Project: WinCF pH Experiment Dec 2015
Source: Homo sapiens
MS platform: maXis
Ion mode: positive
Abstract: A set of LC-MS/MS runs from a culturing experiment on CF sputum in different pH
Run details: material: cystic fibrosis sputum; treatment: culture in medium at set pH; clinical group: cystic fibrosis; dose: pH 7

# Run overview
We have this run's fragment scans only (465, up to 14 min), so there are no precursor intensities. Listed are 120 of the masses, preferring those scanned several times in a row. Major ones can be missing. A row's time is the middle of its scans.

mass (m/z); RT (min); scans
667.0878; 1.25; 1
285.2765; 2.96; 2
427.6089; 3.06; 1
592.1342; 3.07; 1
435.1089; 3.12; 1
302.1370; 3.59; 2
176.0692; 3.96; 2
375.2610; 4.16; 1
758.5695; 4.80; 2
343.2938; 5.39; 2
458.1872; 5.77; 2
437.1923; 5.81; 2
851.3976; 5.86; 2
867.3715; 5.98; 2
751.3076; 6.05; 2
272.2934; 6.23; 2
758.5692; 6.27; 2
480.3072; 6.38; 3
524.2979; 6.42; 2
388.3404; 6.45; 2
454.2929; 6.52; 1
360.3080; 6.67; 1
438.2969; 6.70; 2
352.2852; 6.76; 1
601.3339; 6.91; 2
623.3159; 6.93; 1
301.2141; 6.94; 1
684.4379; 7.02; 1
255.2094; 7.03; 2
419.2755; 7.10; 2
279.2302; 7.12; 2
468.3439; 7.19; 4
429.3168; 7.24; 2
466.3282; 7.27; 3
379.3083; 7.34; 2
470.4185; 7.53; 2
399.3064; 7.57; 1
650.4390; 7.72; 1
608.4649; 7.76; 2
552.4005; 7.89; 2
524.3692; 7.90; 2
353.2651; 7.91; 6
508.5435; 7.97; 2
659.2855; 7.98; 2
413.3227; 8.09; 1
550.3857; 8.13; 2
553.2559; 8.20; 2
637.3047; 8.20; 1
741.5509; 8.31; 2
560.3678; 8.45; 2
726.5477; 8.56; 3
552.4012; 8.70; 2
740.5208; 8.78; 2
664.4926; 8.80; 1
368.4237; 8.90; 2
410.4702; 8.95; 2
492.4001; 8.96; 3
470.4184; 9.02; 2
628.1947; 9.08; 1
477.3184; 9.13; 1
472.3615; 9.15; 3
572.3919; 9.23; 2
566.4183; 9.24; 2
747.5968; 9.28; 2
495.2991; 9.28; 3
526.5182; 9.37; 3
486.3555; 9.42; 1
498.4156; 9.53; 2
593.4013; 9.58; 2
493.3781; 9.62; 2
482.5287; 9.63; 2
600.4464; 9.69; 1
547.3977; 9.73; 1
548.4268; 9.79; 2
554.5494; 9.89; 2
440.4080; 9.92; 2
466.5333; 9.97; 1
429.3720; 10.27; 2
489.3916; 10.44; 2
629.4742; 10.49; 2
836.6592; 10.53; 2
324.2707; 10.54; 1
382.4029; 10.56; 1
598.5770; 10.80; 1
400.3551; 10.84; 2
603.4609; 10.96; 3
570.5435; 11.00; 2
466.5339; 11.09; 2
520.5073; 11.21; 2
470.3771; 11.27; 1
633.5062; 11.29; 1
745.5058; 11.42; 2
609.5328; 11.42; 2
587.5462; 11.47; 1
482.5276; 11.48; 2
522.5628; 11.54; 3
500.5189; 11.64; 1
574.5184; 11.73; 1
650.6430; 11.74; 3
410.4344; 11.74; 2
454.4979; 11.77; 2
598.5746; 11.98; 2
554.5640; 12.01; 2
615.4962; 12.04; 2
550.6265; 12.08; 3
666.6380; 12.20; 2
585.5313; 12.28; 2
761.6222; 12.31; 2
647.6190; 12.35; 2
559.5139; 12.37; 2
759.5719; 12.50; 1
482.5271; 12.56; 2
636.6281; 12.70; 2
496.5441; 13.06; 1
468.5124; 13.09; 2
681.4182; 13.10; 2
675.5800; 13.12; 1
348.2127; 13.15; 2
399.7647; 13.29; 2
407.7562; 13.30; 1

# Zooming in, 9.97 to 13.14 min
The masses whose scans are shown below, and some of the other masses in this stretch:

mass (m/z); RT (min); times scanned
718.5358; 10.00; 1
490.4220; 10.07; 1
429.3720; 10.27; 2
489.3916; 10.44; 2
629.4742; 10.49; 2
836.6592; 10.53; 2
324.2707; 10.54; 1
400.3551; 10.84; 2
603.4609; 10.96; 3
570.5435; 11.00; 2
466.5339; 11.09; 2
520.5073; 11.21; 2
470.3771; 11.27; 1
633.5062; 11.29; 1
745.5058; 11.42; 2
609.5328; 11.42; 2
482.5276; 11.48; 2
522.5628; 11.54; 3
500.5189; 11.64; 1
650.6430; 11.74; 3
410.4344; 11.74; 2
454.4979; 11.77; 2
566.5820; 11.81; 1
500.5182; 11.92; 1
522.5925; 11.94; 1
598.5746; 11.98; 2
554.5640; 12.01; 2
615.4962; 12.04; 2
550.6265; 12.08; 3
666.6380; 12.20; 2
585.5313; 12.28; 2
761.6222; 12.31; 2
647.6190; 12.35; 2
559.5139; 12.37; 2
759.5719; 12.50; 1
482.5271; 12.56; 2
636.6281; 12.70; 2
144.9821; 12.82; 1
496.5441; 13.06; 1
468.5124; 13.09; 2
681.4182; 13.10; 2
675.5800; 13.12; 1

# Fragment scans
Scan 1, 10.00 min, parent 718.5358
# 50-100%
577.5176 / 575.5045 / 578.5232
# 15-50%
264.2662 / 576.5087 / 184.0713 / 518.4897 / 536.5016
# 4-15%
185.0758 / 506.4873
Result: Ion formula C39H77NO8P+; adduct and structure open. Likely class: Glycerophospholipids.
Fragment ions:
  m/z 578.5232 C33H73NO4P+
  m/z 577.5176 C37H69O4+
  m/z 576.5087 C33H71NO4P+
  m/z 575.5045 C37H67O4+
  m/z 536.5016 C34H66NO3+
  m/z 518.4897 C34H64NO2+
  m/z 264.2662 C18H34N+
  m/z 184.0713 C5H15NO4P+

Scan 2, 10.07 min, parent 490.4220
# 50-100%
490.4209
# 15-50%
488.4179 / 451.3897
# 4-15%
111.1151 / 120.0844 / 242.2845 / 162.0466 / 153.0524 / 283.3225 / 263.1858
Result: Best ion formula, uncertain: C29H57NNaO3+. This ion alone may not settle the call.

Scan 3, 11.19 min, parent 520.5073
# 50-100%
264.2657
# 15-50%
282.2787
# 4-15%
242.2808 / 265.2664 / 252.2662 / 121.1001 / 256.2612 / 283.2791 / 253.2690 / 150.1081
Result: Level 3: Cer 18:1;O2/16:0 | C34H67NO3 | [M+H-H2O]+. Double-bond positions are not determined.
Fragment ions:
  m/z 282.2787 C18H36NO+
  m/z 264.2657 C18H34N+
  m/z 256.2612 C16H34NO+
  m/z 252.2662 C17H34N+
  m/z 121.1001 C9H13+

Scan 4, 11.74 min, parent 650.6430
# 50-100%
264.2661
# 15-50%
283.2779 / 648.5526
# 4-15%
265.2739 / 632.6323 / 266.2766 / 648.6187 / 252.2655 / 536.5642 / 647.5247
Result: Level 3: Cer 18:1;O2/24:0 | C42H83NO3 | [M+H]+.
Fragment ions:
  m/z 632.6323 C42H82NO2+
  m/z 264.2661 C18H34N+

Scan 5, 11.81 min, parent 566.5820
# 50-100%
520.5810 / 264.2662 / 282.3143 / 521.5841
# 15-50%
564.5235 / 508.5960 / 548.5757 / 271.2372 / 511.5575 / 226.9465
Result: Best ion formula, uncertain: C37H76NO2+.

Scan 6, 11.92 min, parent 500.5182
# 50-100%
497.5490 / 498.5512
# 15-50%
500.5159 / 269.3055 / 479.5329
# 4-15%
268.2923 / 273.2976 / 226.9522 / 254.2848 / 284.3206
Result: Unassigned.

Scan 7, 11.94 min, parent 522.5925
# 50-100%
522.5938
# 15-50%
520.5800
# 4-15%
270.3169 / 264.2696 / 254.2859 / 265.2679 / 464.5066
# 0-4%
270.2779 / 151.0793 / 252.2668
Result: Best ion formula, uncertain: C36H76N+.

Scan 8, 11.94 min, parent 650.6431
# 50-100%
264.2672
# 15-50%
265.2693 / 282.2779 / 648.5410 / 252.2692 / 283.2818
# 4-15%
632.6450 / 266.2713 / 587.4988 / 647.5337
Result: Fragments are those of a ceramide. Mass fits Cer 18:1;O2/24:0, C42H83NO3, as [M+H]+. Double-bond positions are not determined.
Fragment ions:
  m/z 282.2779 C18H36NO+
  m/z 264.2672 C18H34N+
  m/z 252.2692 C17H34N+

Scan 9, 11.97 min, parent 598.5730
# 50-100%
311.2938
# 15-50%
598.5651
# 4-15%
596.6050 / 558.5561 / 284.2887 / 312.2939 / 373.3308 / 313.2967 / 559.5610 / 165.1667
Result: Best ion formula, uncertain: C37H76NO4+.
Fragment ions:
  m/z 373.3308 C22H45O4+
  m/z 311.2938 C20H39O2+

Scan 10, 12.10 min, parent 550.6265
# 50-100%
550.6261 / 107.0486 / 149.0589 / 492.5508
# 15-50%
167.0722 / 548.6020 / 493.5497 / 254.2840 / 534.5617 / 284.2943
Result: Best ion formula, uncertain: C38H80N+. Much of the strong signal is not assigned to this ion.

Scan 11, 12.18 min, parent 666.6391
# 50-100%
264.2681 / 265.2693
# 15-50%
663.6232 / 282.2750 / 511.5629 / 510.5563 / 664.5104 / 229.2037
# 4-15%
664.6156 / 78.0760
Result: A weak lead: Cer 42:1;O3, C42H83NO4, [M+H]+. Much of the strong signal is not assigned to this ion.

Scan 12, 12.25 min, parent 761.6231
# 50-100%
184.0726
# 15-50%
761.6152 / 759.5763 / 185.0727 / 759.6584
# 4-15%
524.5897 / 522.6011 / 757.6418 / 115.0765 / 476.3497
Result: Not annotated.

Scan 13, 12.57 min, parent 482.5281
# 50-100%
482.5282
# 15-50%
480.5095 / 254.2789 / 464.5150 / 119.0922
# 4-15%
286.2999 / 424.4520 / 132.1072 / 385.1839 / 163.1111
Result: Best ion formula, uncertain: C32H68NO+. This scan alone may not settle the call.

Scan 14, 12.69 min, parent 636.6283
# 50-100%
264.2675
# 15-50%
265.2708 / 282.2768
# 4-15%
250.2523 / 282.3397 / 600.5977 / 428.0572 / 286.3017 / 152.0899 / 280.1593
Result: The fragments point to ceramide: Cer 18:1;O2/23:0, C41H81NO3, [M+H]+.
Fragment ions:
  m/z 282.2768 C18H36NO+
  m/z 264.2675 C18H34N+
  m/z 250.2523 C17H32N+

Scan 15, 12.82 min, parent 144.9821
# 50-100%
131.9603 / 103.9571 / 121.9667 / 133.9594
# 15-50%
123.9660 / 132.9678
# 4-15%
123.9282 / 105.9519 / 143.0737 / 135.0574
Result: Likely inorganic or metal-containing ion.

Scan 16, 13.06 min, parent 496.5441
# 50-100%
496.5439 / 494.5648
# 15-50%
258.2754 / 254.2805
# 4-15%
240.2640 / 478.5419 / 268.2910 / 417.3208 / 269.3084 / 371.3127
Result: Unassigned.

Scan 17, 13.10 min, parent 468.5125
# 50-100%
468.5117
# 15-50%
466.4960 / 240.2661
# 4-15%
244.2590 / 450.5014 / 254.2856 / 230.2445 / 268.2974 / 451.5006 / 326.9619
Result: Best ion formula, uncertain: C31H66NO+. This scan alone may not settle the call.

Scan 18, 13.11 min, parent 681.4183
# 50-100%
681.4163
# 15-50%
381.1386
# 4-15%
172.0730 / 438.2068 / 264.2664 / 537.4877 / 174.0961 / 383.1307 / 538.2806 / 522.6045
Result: No annotation.

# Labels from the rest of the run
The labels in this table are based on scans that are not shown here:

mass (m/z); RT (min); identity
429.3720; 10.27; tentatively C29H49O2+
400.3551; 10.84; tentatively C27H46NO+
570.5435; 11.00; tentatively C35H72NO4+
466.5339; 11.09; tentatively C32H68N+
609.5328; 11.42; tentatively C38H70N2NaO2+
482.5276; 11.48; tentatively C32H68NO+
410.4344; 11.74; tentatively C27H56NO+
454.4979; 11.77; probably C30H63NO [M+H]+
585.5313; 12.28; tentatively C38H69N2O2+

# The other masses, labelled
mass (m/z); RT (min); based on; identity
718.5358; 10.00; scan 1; C39H77NO8P+
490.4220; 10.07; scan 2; tentatively C29H57NNaO3+
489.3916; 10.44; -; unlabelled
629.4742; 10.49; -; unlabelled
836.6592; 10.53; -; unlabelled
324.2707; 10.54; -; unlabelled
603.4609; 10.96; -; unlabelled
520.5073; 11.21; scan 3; Cer 18:1;O2/16:0, C34H67NO3 [M+H-H2O]+
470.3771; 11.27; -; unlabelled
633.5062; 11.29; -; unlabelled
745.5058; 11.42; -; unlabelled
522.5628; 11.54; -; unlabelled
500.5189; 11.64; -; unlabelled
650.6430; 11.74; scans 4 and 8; Cer 18:1;O2/24:0, C42H83NO3 [M+H]+
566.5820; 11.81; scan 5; tentatively C37H76NO2+
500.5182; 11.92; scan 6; unlabelled
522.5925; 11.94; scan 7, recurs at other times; tentatively C36H76N+ (perhaps background, or a peak's tail)
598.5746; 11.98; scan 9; tentatively C37H76NO4+
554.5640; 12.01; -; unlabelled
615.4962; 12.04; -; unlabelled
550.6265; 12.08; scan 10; tentatively C38H80N+ (the spectrum may be mixed)
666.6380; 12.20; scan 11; tentatively Cer 42:1;O3, C42H83NO4 [M+H]+ (the spectrum may be mixed)
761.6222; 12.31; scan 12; unlabelled
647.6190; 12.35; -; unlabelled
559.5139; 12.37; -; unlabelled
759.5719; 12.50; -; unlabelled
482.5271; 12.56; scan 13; tentatively C32H68NO+
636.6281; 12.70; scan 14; Cer 18:1;O2/23:0, C41H81NO3 [M+H]+
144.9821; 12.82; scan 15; probably an inorganic or metal-containing ion
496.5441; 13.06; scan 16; unlabelled
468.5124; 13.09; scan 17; tentatively C31H66NO+
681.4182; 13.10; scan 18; unlabelled
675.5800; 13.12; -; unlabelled